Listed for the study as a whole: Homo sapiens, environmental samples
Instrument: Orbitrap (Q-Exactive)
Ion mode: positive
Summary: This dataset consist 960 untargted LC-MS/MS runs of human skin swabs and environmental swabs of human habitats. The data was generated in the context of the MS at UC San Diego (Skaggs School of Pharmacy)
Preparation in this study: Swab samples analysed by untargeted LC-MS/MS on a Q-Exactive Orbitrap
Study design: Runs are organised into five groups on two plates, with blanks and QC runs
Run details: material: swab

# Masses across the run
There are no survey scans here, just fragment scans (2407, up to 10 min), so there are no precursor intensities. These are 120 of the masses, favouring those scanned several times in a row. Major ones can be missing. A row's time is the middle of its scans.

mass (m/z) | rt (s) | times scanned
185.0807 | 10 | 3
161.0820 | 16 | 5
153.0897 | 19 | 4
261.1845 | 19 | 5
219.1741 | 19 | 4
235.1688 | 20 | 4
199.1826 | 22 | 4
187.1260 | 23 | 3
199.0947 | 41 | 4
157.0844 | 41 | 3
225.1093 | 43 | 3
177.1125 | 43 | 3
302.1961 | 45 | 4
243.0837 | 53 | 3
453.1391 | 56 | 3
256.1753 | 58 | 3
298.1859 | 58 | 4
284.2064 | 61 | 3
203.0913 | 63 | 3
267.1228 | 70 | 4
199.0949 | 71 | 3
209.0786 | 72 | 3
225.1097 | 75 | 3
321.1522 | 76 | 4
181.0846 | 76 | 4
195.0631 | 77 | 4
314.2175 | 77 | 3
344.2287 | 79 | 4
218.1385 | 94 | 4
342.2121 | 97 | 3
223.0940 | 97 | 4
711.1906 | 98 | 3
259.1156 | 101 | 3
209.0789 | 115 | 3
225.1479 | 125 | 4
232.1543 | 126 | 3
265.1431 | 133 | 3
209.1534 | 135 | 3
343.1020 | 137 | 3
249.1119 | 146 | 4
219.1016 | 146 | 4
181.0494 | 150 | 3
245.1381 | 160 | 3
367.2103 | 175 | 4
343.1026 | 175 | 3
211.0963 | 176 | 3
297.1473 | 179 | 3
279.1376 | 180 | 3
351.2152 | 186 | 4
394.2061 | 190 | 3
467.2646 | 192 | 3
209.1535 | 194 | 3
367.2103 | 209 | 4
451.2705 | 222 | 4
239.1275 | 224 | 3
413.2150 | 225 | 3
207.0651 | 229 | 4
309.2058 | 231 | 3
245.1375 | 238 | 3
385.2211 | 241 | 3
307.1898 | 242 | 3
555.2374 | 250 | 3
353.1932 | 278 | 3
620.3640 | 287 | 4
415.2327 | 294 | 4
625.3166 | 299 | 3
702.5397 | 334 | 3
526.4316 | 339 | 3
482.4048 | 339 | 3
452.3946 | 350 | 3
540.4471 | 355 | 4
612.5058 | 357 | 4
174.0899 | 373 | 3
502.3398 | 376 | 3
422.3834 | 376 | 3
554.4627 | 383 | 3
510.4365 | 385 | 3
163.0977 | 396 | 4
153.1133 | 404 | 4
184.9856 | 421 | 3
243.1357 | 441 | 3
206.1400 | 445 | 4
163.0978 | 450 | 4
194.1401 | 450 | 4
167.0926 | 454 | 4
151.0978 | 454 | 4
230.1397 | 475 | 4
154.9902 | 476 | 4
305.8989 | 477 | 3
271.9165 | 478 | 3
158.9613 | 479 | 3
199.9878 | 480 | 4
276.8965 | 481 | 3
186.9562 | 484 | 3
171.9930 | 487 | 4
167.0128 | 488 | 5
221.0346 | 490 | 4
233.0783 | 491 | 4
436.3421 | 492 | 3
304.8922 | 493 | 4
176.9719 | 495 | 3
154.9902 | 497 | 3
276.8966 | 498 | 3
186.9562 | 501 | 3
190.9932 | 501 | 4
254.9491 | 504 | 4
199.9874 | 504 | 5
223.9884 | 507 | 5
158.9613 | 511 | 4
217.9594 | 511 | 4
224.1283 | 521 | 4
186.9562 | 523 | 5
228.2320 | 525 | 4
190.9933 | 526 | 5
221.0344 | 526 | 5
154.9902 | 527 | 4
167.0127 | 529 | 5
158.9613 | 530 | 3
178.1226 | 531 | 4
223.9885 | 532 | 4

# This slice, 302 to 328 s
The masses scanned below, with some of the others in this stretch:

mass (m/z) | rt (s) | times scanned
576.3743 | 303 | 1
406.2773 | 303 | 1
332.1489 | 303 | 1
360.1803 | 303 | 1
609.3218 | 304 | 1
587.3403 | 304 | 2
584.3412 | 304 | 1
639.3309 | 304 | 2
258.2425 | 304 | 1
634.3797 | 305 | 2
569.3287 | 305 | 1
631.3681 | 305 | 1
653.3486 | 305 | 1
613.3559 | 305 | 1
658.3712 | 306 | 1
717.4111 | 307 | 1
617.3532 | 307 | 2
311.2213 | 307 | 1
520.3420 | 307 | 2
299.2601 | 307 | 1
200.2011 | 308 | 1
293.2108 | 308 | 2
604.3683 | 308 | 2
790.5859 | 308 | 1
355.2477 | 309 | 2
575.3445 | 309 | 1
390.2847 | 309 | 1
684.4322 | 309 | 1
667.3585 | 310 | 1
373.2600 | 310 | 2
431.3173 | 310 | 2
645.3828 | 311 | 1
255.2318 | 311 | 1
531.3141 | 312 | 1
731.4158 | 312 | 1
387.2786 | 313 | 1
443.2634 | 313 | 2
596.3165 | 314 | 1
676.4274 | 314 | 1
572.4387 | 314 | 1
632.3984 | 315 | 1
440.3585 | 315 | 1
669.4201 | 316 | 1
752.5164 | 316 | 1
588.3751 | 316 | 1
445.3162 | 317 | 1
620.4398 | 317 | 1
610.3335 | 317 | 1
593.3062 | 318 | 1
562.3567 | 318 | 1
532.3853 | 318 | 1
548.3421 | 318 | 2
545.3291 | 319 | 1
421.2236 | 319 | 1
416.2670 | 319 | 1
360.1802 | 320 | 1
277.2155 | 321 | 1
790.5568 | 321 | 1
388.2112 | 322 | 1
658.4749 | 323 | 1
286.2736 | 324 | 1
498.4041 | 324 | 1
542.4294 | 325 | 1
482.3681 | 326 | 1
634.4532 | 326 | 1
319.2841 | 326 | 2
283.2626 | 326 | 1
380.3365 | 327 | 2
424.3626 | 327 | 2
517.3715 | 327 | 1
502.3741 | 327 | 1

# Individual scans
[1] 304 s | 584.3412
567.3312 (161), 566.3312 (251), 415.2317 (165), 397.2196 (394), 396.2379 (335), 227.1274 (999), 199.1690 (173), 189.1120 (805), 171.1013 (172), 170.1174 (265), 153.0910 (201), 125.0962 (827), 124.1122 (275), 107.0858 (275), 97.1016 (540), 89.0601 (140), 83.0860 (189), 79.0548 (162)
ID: Candidate ion formulas, none certain: C30H50NO10+, score 0.88. If C30H50NO10+: fragments: 566.3312 C30H48NO9+, 415.2317 C21H35O8+, 396.2379 C21H34NO6+, 227.1274 C12H19O4+, 199.1690 C12H23O2+, 189.1120 C9H17O4+, 171.1013 C9H15O3+, 170.1174 C9H16NO2+, 153.0910 C9H13O2+, 124.1122 C8H14N+, 107.0858 C8H11+, 97.1016 C7H13+, 89.0601 C4H9O2+, 83.0860 C6H11+, 79.0548 C6H7+. Neutral losses: H2O to 566.3312.

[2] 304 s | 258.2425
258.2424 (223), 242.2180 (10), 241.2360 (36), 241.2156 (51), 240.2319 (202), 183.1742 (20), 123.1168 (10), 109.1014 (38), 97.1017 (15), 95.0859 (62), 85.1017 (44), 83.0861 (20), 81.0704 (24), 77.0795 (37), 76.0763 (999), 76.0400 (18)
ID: [M+H]+ of Lauric isopropanolamide (C15H31NO2); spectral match. CCCCCCCCCCCC(=O)NCC(C)O Chain isomers are possible.
Annotated peaks:
- m/z 258.2424 precursor
- m/z 241.2156 C15H29O2+
- m/z 240.2319 C15H30NO+
- m/z 183.1742 C12H23O+
- m/z 123.1168 C9H15+
- m/z 109.1014 C8H13+
- m/z 97.1017 C7H13+
- m/z 95.0859 C7H11+
- m/z 85.1017 C6H13+
- m/z 83.0861 C6H11+
- m/z 81.0704 C6H9+
- m/z 76.0763 C3H10NO+

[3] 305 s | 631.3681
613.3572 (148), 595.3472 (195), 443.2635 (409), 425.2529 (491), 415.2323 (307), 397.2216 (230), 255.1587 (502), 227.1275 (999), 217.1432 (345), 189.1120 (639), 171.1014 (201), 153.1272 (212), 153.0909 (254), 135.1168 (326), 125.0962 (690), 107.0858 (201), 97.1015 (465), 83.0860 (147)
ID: Tentative composition C32H55O12+.
Annotated peaks:
- m/z 613.3572 C32H53O11+
- m/z 595.3472 C32H51O10+
- m/z 443.2635 C23H39O8+
- m/z 425.2529 C23H37O7+
- m/z 415.2323 C21H35O8+
- m/z 397.2216 C21H33O7+
- m/z 255.1587 C14H23O4+
- m/z 227.1275 C12H19O4+
- m/z 217.1432 C11H21O4+
- m/z 189.1120 C9H17O4+
- m/z 171.1014 C9H15O3+
- m/z 153.1272 C10H17O+
- m/z 153.0909 C9H13O2+
- m/z 135.1168 C10H15+
- m/z 107.0858 C8H11+
- m/z 97.1015 C7H13+
- m/z 83.0860 C6H11+

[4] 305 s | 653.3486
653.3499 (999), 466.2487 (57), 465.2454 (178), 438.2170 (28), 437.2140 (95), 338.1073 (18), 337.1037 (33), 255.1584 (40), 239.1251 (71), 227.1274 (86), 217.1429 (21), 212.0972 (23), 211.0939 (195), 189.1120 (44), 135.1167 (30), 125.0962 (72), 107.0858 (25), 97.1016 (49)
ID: Ion C32H54NaO12+, likely [M+Na]+ of C32H54O12; structure open.
Annotated peaks:
- m/z 653.3499 precursor
- m/z 465.2454 C23H38NaO8+
- m/z 437.2140 C21H34NaO8+
- m/z 255.1584 C14H23O4+
- m/z 239.1251 C11H20NaO4+
- m/z 227.1274 C12H19O4+
- m/z 217.1429 C11H21O4+
- m/z 211.0939 C9H16NaO4+
- m/z 189.1120 C9H17O4+
- m/z 135.1167 C10H15+
- m/z 107.0858 C8H11+
- m/z 97.1016 C7H13+

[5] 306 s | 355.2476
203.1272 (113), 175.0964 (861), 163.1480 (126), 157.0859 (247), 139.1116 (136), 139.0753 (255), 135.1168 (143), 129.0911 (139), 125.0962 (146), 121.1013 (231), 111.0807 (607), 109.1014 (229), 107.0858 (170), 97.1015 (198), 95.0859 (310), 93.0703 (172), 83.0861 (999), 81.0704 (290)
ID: Ion formula C20H35O5+; adduct and structure open.
Annotated peaks:
- m/z 203.1272 C10H19O4+
- m/z 175.0964 C8H15O4+
- m/z 163.1480 C12H19+
- m/z 157.0859 C8H13O3+
- m/z 139.1116 C9H15O+
- m/z 139.0753 C8H11O2+
- m/z 135.1168 C10H15+
- m/z 129.0911 C7H13O2+
- m/z 121.1013 C9H13+
- m/z 111.0807 C7H11O+
- m/z 109.1014 C8H13+
- m/z 107.0858 C8H11+
- m/z 97.1015 C7H13+
- m/z 95.0859 C7H11+
- m/z 93.0703 C7H9+
- m/z 83.0861 C6H11+
- m/z 81.0704 C6H9+

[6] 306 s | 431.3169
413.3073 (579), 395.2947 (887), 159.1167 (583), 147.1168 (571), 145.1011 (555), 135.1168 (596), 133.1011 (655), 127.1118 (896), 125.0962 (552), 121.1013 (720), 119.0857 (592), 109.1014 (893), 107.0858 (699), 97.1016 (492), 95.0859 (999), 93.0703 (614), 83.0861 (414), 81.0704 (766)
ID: Level 3: related to the [M+H-H2O]+ ion of Deoxycholic acid, CC(CCC(=O)O)C1CCC2C3CCC4CC(O)CCC4(C)C3CC(O)C12C, with +C3H4O (+56.0262 Da). That gives C27H43O4+. The link is tentative.
Annotated peaks:
- m/z 395.2947 C27H39O2+
- m/z 159.1167 C12H15+
- m/z 147.1168 C11H15+
- m/z 145.1011 C11H13+
- m/z 135.1168 C10H15+
- m/z 133.1011 C10H13+
- m/z 121.1013 C9H13+
- m/z 119.0857 C9H11+
- m/z 109.1014 C8H13+
- m/z 107.0858 C8H11+
- m/z 95.0859 C7H11+
- m/z 93.0703 C7H9+
- m/z 83.0861 C6H11+
- m/z 81.0704 C6H9+

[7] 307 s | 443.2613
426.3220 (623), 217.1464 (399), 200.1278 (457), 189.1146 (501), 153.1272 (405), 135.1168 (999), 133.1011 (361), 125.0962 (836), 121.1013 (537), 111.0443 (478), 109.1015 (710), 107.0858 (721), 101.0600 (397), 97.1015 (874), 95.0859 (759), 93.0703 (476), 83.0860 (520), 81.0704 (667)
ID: Ion formula C23H39O8+; adduct and structure open.
Annotated peaks:
- m/z 153.1272 C10H17O+
- m/z 135.1168 C10H15+
- m/z 133.1011 C10H13+
- m/z 121.1013 C9H13+
- m/z 111.0443 C6H7O2+
- m/z 109.1015 C8H13+
- m/z 107.0858 C8H11+
- m/z 101.0600 C5H9O2+
- m/z 97.1015 C7H13+
- m/z 95.0859 C7H11+
- m/z 93.0703 C7H9+
- m/z 83.0860 C6H11+
- m/z 81.0704 C6H9+

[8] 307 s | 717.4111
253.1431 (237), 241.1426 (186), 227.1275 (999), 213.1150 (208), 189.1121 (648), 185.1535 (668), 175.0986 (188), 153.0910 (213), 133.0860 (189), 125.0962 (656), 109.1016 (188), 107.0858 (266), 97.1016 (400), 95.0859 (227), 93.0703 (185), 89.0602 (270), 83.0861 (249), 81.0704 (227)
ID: By mass alone: 133.0860 C6H13O3+, 109.1016 C8H13+, 107.0858 C8H11+, 97.1016 C7H13+, 95.0859 C7H11+, 93.0703 C7H9+, 89.0602 C4H9O2+, 83.0861 C6H11+, 81.0704 C6H9+.

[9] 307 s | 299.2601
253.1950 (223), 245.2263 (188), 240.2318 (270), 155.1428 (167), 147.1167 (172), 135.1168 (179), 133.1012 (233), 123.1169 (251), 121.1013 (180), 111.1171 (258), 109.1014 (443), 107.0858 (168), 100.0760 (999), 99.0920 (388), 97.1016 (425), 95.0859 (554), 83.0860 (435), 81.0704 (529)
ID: By mass alone: 123.1169 C9H15+, 111.1171 C8H15+, 109.1014 C8H13+, 99.0920 C5H11N2+, 97.1016 C7H13+, 95.0859 C7H11+, 83.0860 C6H11+, 81.0704 C6H9+.

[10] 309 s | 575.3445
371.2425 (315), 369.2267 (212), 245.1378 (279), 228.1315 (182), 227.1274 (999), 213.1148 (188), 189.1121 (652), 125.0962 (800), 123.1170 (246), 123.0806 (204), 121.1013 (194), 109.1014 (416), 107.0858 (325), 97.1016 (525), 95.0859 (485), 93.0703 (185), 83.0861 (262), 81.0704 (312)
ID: Tentative composition C26H55O11S+. This scan alone may not settle the call.
Possible structures for C26H54O11S [M+H]+ (probability):
- CCCCCCCCCCCCOCCOCCOCCOCCOCCOCCOCCOS(=O)(=O)O, p=37%
- none of these, p=63%
Annotated peaks:
- m/z 245.1378 C12H21O5+
- m/z 227.1274 C12H19O4+
- m/z 189.1121 C9H17O4+
- m/z 123.1170 C9H15+
- m/z 121.1013 C9H13+
- m/z 109.1014 C8H13+
- m/z 107.0858 C8H11+
- m/z 97.1016 C7H13+
- m/z 95.0859 C7H11+
- m/z 93.0703 C7H9+
- m/z 83.0861 C6H11+
- m/z 81.0704 C6H9+

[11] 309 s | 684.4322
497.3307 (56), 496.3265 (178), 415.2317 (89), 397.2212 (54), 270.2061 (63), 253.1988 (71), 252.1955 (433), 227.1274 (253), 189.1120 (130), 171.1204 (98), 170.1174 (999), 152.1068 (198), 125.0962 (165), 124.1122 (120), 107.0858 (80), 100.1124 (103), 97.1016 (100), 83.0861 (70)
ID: Candidate ion formulas, none certain: C36H62NO11+, score 0.85. If C36H62NO11+: fragment formulas: 496.3265 C27H46NO7+, 415.2317 C21H35O8+, 397.2212 C21H33O7+, 270.2061 C15H28NO3+, 252.1955 C15H26NO2+, 227.1274 C12H19O4+, 189.1120 C9H17O4+, 170.1174 C9H16NO2+, 152.1068 C9H14NO+, 124.1122 C8H14N+, 107.0858 C8H11+, 100.1124 C6H14N+, 97.1016 C7H13+, 83.0861 C6H11+.

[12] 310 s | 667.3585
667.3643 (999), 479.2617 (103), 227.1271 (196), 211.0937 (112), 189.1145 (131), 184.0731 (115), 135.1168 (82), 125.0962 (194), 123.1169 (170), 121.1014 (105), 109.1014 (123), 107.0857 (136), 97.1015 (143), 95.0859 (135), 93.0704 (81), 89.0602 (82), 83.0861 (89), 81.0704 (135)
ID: By mass alone: 135.1168 C10H15+, 123.1169 C9H15+, 121.1014 C9H13+, 109.1014 C8H13+, 107.0857 C8H11+, 97.1015 C7H13+, 95.0859 C7H11+, 93.0704 C7H9+, 89.0602 C4H9O2+, 83.0861 C6H11+, 81.0704 C6H9+.

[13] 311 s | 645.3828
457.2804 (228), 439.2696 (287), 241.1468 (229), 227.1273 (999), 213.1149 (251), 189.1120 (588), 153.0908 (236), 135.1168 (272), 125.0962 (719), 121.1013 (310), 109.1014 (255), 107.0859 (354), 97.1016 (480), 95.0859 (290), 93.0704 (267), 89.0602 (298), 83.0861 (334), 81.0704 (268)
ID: Tentative composition C33H57O12+.
Annotated peaks:
- m/z 457.2804 C24H41O8+
- m/z 439.2696 C24H39O7+
- m/z 227.1273 C12H19O4+
- m/z 189.1120 C9H17O4+
- m/z 153.0908 C9H13O2+
- m/z 135.1168 C10H15+
- m/z 121.1013 C9H13+
- m/z 109.1014 C8H13+
- m/z 107.0859 C8H11+
- m/z 97.1016 C7H13+
- m/z 95.0859 C7H11+
- m/z 93.0704 C7H9+
- m/z 89.0602 C4H9O2+
- m/z 83.0861 C6H11+
- m/z 81.0704 C6H9+

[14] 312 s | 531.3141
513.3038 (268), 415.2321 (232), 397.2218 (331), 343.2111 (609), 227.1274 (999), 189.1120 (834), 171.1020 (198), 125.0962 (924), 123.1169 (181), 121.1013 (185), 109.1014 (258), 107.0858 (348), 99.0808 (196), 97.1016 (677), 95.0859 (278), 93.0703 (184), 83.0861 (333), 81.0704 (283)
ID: Tentative composition C27H47O10+.
Annotated peaks:
- m/z 415.2321 C21H35O8+
- m/z 397.2218 C21H33O7+
- m/z 343.2111 C18H31O6+
- m/z 227.1274 C12H19O4+
- m/z 189.1120 C9H17O4+
- m/z 171.1020 C9H15O3+
- m/z 123.1169 C9H15+
- m/z 121.1013 C9H13+
- m/z 109.1014 C8H13+
- m/z 107.0858 C8H11+
- m/z 99.0808 C6H11O+
- m/z 97.1016 C7H13+
- m/z 95.0859 C7H11+
- m/z 93.0703 C7H9+
- m/z 83.0861 C6H11+
- m/z 81.0704 C6H9+

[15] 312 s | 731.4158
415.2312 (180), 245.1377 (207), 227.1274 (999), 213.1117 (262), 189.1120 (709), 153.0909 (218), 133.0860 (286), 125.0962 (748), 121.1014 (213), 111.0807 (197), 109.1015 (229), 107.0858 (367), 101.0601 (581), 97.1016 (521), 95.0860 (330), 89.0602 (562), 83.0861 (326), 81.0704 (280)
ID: By mass alone: 133.0860 C6H13O3+, 121.1014 C9H13+, 111.0807 C7H11O+, 109.1015 C8H13+, 107.0858 C8H11+, 101.0601 C5H9O2+, 97.1016 C7H13+, 95.0860 C7H11+, 89.0602 C4H9O2+, 83.0861 C6H11+, 81.0704 C6H9+.

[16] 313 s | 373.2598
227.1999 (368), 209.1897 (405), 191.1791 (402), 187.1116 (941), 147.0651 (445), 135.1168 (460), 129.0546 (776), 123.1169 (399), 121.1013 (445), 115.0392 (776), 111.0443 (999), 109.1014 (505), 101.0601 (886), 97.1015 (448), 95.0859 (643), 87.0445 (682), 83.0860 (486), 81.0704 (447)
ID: Ion C20H37O6+, likely [M+H]+ of C20H36O6; structure open.
Annotated peaks:
- m/z 227.1999 C14H27O2+
- m/z 209.1897 C14H25O+
- m/z 191.1791 C14H23+
- m/z 187.1116 C13H15O+
- m/z 147.0651 C6H11O4+
- m/z 135.1168 C10H15+
- m/z 129.0546 C6H9O3+
- m/z 123.1169 C9H15+
- m/z 121.1013 C9H13+
- m/z 115.0392 C5H7O3+
- m/z 111.0443 C6H7O2+
- m/z 109.1014 C8H13+
- m/z 101.0601 C5H9O2+
- m/z 97.1015 C7H13+
- m/z 95.0859 C7H11+
- m/z 87.0445 C4H7O2+
- m/z 83.0860 C6H11+
- m/z 81.0704 C6H9+

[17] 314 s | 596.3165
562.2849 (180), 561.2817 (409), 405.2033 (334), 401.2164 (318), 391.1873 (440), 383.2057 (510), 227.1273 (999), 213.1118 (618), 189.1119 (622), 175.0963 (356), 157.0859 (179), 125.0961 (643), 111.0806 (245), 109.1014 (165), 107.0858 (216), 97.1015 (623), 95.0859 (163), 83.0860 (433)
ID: Candidate ion formulas, none certain: C29H46N3O10+, score 0.32. Neutral losses: H2O + NH3 to 561.2817. By mass alone: 157.0859 C8H13O3+, 111.0806 C7H11O+, 109.1014 C8H13+, 107.0858 C8H11+, 97.1015 C7H13+, 95.0859 C7H11+, 83.0860 C6H11+.

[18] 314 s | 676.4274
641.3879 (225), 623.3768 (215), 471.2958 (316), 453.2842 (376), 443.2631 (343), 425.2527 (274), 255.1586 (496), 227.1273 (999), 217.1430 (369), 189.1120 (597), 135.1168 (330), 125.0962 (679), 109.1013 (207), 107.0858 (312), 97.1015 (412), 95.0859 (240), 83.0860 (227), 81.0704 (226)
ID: Tentative composition C34H62NO12+.
Annotated peaks:
- m/z 641.3879 C34H57O11+
- m/z 623.3768 C34H55O10+
- m/z 471.2958 C25H43O8+
- m/z 453.2842 C25H41O7+
- m/z 443.2631 C23H39O8+
- m/z 425.2527 C23H37O7+
- m/z 255.1586 C14H23O4+
- m/z 227.1273 C12H19O4+
- m/z 217.1430 C11H21O4+
- m/z 189.1120 C9H17O4+
- m/z 135.1168 C10H15+
- m/z 109.1013 C8H13+
- m/z 107.0858 C8H11+
- m/z 97.1015 C7H13+
- m/z 95.0859 C7H11+
- m/z 83.0860 C6H11+
- m/z 81.0704 C6H9+

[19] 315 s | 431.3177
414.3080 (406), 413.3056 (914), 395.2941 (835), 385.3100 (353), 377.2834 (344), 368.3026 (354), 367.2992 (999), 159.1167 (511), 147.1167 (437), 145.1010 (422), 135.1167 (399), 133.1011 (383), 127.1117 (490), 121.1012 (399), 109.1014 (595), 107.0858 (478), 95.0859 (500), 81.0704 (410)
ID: By mass alone: 159.1167 C12H15+, 147.1167 C11H15+, 145.1010 C11H13+, 135.1167 C10H15+, 133.1011 C10H13+, 127.1117 C8H15O+, 121.1012 C9H13+, 109.1014 C8H13+, 107.0858 C8H11+, 95.0859 C7H11+, 81.0704 C6H9+.

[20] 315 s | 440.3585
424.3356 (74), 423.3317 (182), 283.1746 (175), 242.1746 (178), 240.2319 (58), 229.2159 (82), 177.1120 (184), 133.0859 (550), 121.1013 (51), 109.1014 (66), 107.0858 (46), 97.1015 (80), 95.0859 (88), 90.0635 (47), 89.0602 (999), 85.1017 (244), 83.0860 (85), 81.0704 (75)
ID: [M+NH4]+ of C22H46O7; a weak lead is CCCCCCCCCCOCCOCCOCCOCCOCCOCCO or something close to it. Likely class: Organooxygen compounds.
Possible structures for C22H46O7 [M+NH4]+ (probability):
- CCCCCCCCCCOCCOCCOCCOCCOCCOCCO, p=39%
- CC(C)CCCCCCCOCCOCCOCCOCCOCCOCCO, p=6%
- none of these, p=55%
Annotated peaks:
- m/z 423.3317 C22H47O7+
- m/z 283.1746 C12H27O7+
- m/z 242.1746 C13H24NO3+
- m/z 240.2319 C15H30NO+
- m/z 229.2159 C14H29O2+
- m/z 177.1120 C8H17O4+
- m/z 133.0859 C6H13O3+
- m/z 121.1013 C9H13+
- m/z 109.1014 C8H13+
- m/z 107.0858 C8H11+
- m/z 97.1015 C7H13+
- m/z 95.0859 C7H11+
- m/z 89.0602 C4H9O2+
- m/z 85.1017 C6H13+
- m/z 83.0860 C6H11+
- m/z 81.0704 C6H9+

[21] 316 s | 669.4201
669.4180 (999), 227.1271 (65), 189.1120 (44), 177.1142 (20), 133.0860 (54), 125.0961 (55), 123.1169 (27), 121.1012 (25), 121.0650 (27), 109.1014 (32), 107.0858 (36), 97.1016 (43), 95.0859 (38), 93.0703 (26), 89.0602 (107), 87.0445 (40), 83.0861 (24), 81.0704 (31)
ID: Candidate ion formulas, none certain: C36H61O11+, score 0.74. Top candidate: [M+H]+ of C36H60O11. If C36H61O11+: peaks explained: 227.1271 C12H19O4+, 189.1120 C9H17O4+, 133.0860 C6H13O3+, 123.1169 C9H15+, 121.1012 C9H13+, 121.0650 C8H9O+, 109.1014 C8H13+, 107.0858 C8H11+, 97.1016 C7H13+, 95.0859 C7H11+, 93.0703 C7H9+, 89.0602 C4H9O2+, 87.0445 C4H7O2+, 83.0861 C6H11+, 81.0704 C6H9+.

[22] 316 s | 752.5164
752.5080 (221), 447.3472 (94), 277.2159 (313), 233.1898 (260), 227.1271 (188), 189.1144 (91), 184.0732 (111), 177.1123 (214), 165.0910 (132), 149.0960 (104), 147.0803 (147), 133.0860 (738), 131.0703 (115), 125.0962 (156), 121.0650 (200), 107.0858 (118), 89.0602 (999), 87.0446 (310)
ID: [M+NH4]+ of C38H70O13; best candidate, uncertain: CC(C)(C)CC(C)(C)c1ccc(OCCOCCOCCOCCOCCOCCOCCOCCOCCOCCOCCOCCO)cc1.
Possible structures for C38H70O13 [M+NH4]+ (probability):
- CC(C)(C)CC(C)(C)c1ccc(OCCOCCOCCOCCOCCOCCOCCOCCOCCOCCOCCOCCO)cc1, p=55%
- CCCCCCCCc1ccc(OCCOCCOCCOCCOCCOCCOCCOCCOCCOCCOCCOCCO)cc1, p=8%
- none of these, p=37%
Annotated peaks:
- m/z 752.5080 precursor
- m/z 277.2159 C18H29O2+
- m/z 233.1898 C16H25O+
- m/z 227.1271 C12H19O4+
- m/z 177.1123 C8H17O4+
- m/z 165.0910 C10H13O2+
- m/z 149.0960 C10H13O+
- m/z 147.0803 C10H11O+
- m/z 133.0860 C6H13O3+
- m/z 131.0703 C6H11O3+
- m/z 121.0650 C8H9O+
- m/z 107.0858 C8H11+
- m/z 89.0602 C4H9O2+
- m/z 87.0446 C4H7O2+

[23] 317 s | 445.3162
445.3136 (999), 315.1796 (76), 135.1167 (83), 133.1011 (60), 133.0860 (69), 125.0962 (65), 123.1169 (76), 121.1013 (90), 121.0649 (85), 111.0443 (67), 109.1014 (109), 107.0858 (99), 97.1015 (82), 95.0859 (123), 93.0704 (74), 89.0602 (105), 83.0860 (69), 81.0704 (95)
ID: Tentative composition C24H45O7+. This scan alone may not settle the call.
Annotated peaks:
- m/z 445.3136 precursor
- m/z 315.1796 C16H27O6+
- m/z 135.1167 C10H15+
- m/z 133.1011 C10H13+
- m/z 123.1169 C9H15+
- m/z 121.1013 C9H13+
- m/z 121.0649 C8H9O+
- m/z 111.0443 C6H7O2+
- m/z 109.1014 C8H13+
- m/z 107.0858 C8H11+
- m/z 97.1015 C7H13+
- m/z 95.0859 C7H11+
- m/z 93.0704 C7H9+
- m/z 83.0860 C6H11+
- m/z 81.0704 C6H9+

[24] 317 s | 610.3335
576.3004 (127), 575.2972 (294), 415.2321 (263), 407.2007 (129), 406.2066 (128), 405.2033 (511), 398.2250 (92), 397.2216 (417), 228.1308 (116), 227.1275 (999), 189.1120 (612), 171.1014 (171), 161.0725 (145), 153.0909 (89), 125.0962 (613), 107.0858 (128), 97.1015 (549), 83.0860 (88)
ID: Neutral losses: H2O + NH3 to 575.2972. By mass alone: 107.0858 C8H11+, 97.1015 C7H13+, 83.0860 C6H11+.

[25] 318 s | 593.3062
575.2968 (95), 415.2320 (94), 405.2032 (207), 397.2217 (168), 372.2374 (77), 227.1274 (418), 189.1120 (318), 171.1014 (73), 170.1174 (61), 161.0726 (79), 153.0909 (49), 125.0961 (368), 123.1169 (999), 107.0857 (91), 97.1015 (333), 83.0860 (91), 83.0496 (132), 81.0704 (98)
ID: Candidate ion formulas, none certain: C30H45N2O10+, score 0.72. Top candidate: [M+H]+ of C30H44N2O10. If C30H45N2O10+: assigned product ions: 575.2968 C30H43N2O9+, 415.2320 C21H35O8+, 405.2032 C21H29N2O6+, 397.2217 C21H33O7+, 372.2374 C19H34NO6+, 227.1274 C12H19O4+, 189.1120 C9H17O4+, 171.1014 C9H15O3+, 170.1174 C9H16NO2+, 153.0909 C9H13O2+, 123.1169 C9H15+, 107.0857 C8H11+, 97.1015 C7H13+, 83.0860 C6H11+, 83.0496 C5H7O+, 81.0704 C6H9+.

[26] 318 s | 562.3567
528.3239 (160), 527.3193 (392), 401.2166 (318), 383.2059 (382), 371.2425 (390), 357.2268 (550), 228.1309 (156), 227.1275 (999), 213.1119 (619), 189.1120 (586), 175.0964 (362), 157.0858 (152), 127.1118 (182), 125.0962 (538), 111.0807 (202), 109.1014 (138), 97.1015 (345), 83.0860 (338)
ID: Tentative composition C28H52NO10+.
Annotated peaks:
- m/z 401.2166 C20H33O8+
- m/z 371.2425 C20H35O6+
- m/z 357.2268 C19H33O6+
- m/z 227.1275 C12H19O4+
- m/z 213.1119 C11H17O4+
- m/z 189.1120 C9H17O4+
- m/z 175.0964 C8H15O4+
- m/z 157.0858 C8H13O3+
- m/z 127.1118 C8H15O+
- m/z 111.0807 C7H11O+
- m/z 109.1014 C8H13+
- m/z 97.1015 C7H13+
- m/z 83.0860 C6H11+

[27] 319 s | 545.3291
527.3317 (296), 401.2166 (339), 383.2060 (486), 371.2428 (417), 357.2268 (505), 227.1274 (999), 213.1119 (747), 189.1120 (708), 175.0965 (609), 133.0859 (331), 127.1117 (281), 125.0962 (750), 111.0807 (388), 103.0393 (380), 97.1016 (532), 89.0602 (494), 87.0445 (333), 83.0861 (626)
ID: Tentative composition C28H49O10+.
Annotated peaks:
- m/z 401.2166 C20H33O8+
- m/z 383.2060 C20H31O7+
- m/z 371.2428 C20H35O6+
- m/z 357.2268 C19H33O6+
- m/z 227.1274 C12H19O4+
- m/z 213.1119 C11H17O4+
- m/z 189.1120 C9H17O4+
- m/z 175.0965 C8H15O4+
- m/z 133.0859 C6H13O3+
- m/z 127.1117 C8H15O+
- m/z 111.0807 C7H11O+
- m/z 103.0393 C4H7O3+
- m/z 97.1016 C7H13+
- m/z 89.0602 C4H9O2+
- m/z 87.0445 C4H7O2+
- m/z 83.0861 C6H11+

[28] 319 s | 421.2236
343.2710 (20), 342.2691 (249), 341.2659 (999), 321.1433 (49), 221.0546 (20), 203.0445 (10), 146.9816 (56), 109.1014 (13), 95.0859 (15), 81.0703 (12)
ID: Likely 2-[2-(2-dodecoxyethoxy)ethoxy]ethyl hydrogen sulfate, CCCCCCCCCCCCOCCOCCOCCOS(=O)(=O)O or a close isomer (C18H38O7S, [M+Na]+).
Annotated peaks:
- m/z 341.2659 C18H38NaO4+

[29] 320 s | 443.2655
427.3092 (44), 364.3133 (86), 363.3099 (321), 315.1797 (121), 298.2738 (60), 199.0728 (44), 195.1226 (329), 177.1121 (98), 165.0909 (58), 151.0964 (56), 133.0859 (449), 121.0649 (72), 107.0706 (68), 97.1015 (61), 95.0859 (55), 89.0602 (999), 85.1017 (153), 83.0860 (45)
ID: Likely CCCCCCCCCCCCOCCOCCOCCOCCOS(=O)(=O)O or a close isomer (C20H42O8S, [M+H]+). Likely class: Organic sulfuric acids and derivatives.
Annotated peaks:
- m/z 363.3099 C20H43O5+
- m/z 195.1226 C8H19O5+
- m/z 177.1121 C8H17O4+
- m/z 165.0909 C10H13O2+
- m/z 151.0964 C6H15O4+
- m/z 133.0859 C6H13O3+
- m/z 121.0649 C8H9O+
- m/z 107.0706 C4H11O3+
- m/z 97.1015 C7H13+
- m/z 95.0859 C7H11+
- m/z 89.0602 C4H9O2+
- m/z 85.1017 C6H13+
- m/z 83.0860 C6H11+

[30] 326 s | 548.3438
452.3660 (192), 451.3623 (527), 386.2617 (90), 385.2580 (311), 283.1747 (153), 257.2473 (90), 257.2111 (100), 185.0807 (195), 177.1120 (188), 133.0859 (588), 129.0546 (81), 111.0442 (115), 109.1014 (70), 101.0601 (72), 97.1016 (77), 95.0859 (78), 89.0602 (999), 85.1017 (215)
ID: [M+NH4]+ of C24H50O10S; a weak lead is CCCCCCCCCCCCOCCOCCOCCOCCOCCOCCOS(=O)(=O)O or something close to it. Likely class: Organic sulfuric acids and derivatives.
Annotated peaks:
- m/z 451.3623 C24H51O7+
- m/z 385.2580 C21H37O6+
- m/z 283.1747 C12H27O7+
- m/z 257.2473 C16H33O2+
- m/z 257.2111 C15H29O3+
- m/z 185.0807 C9H13O4+
- m/z 177.1120 C8H17O4+
- m/z 133.0859 C6H13O3+
- m/z 129.0546 C6H9O3+
- m/z 111.0442 C6H7O2+
- m/z 109.1014 C8H13+
- m/z 101.0601 C5H9O2+
- m/z 97.1016 C7H13+
- m/z 95.0859 C7H11+
- m/z 89.0602 C4H9O2+
- m/z 85.1017 C6H13+

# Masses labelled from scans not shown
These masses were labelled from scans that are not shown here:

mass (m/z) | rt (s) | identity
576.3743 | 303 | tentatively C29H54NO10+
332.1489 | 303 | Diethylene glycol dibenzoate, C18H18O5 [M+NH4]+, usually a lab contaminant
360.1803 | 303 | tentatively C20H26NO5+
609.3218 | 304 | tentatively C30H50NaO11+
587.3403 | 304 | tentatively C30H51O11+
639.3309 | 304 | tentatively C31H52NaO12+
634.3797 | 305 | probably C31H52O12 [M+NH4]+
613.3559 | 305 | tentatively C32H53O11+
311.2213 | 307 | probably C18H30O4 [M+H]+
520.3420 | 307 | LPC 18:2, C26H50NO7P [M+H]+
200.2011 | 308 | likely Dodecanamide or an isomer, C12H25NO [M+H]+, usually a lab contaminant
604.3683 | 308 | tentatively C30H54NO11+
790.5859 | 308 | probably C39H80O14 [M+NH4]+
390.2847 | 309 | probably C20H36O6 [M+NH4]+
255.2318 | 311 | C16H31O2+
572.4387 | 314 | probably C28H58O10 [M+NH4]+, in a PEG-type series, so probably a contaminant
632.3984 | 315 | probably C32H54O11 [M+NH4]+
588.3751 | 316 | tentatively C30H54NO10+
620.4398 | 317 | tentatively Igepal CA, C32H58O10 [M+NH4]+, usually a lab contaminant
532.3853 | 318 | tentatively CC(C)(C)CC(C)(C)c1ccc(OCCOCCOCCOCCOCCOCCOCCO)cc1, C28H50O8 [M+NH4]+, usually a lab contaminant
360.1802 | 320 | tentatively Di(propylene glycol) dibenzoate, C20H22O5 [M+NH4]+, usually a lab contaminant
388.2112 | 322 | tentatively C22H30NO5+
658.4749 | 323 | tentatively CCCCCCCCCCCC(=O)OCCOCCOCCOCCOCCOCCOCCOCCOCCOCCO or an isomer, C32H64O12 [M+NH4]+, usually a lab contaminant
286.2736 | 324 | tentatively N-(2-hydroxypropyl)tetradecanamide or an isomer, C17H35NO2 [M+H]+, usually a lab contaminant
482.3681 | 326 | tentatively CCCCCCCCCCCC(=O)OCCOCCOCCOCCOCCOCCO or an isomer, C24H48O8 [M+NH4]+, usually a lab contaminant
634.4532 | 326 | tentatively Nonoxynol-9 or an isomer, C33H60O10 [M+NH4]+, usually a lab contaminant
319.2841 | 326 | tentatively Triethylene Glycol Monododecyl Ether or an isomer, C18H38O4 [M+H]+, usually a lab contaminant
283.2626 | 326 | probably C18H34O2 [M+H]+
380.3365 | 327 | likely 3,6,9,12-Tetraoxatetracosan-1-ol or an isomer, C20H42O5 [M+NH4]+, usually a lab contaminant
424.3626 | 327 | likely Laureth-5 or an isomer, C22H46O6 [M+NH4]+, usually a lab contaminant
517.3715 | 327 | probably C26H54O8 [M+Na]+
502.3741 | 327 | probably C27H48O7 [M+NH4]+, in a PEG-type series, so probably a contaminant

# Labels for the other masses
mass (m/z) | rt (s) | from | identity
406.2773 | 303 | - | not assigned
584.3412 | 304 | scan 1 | not assigned
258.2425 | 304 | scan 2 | putatively Lauric isopropanolamide or an isomer, C15H31NO2 [M+H]+
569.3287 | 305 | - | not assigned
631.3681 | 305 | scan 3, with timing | probably [M+H]+ of the molecule that gives 653.3486 (C32H54O12)
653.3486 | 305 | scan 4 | probably C32H54O12 [M+Na]+
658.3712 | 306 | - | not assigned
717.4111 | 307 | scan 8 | not assigned
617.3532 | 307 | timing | probably [M+H]+ of the molecule that gives 634.3797 (C31H52O12)
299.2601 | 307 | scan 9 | not assigned
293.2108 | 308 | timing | probably [M+H-H2O]+ of the molecule that gives 311.2213 (C18H30O4)
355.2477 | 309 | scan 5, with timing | probably [M+H-H2O]+ of the molecule that gives 390.2847 (C20H36O6)
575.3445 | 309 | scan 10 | tentatively C26H55O11S+
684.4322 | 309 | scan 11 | not assigned
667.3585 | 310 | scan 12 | not assigned
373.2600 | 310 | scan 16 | probably C20H36O6 [M+H]+
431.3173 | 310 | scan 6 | C27H43O4+
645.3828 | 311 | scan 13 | tentatively C33H57O12+
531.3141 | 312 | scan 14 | tentatively C27H47O10+
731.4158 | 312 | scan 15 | not assigned
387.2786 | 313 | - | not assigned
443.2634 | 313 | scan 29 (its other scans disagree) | likely CCCCCCCCCCCCOCCOCCOCCOCCOS(=O)(=O)O or an isomer, C20H42O8S [M+H]+, usually a lab contaminant
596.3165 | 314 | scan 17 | not assigned
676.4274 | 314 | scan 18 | tentatively C34H62NO12+
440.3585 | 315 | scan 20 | tentatively CCCCCCCCCCOCCOCCOCCOCCOCCOCCO or an isomer, C22H46O7 [M+NH4]+, usually a lab contaminant
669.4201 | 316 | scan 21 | not assigned
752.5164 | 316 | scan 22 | tentatively CC(C)(C)CC(C)(C)c1ccc(OCCOCCOCCOCCOCCOCCOCCOCCOCCOCCOCCOCCO)cc1, C38H70O13 [M+NH4]+, usually a lab contaminant
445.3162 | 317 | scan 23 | tentatively C24H45O7+
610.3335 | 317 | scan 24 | not assigned
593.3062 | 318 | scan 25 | not assigned
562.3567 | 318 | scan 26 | tentatively C28H52NO10+
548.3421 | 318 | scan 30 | tentatively CCCCCCCCCCCCOCCOCCOCCOCCOCCOCCOS(=O)(=O)O or an isomer, C24H50O10S [M+NH4]+, usually a lab contaminant
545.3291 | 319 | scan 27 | tentatively C28H49O10+
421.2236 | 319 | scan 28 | likely 2-[2-(2-dodecoxyethoxy)ethoxy]ethyl hydrogen sulfate or an isomer, C18H38O7S [M+Na]+, usually a lab contaminant
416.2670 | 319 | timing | probably [M+NH4]+ of the molecule that gives 421.2236 (C18H38O7S), usually a lab contaminant
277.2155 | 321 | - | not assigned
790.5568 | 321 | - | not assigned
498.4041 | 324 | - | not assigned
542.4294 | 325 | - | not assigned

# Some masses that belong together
- At 305 s, 2 masses probably come from one molecule, C31H52O12: 634.3797 [M+NH4]+ and 617.3532 [M+H]+.
- At 305 s, 2 masses probably come from one molecule, C32H54O12: 653.3486 [M+Na]+ and 631.3681 [M+H]+.
- At 307 s, 2 masses probably come from one molecule, C18H30O4: 311.2213 [M+H]+ and 293.2108 [M+H-H2O]+.
- At 309 s, 2 masses probably come from one molecule, C20H36O6: 390.2847 [M+NH4]+ and 355.2477 [M+H-H2O]+.
- At 319 s, 2 masses probably come from one molecule, likely 2-[2-(2-dodecoxyethoxy)ethoxy]ethyl hydrogen sulfate or an isomer (C18H38O7S), usually a lab contaminant: 421.2236 [M+Na]+ and 416.2670 [M+NH4]+.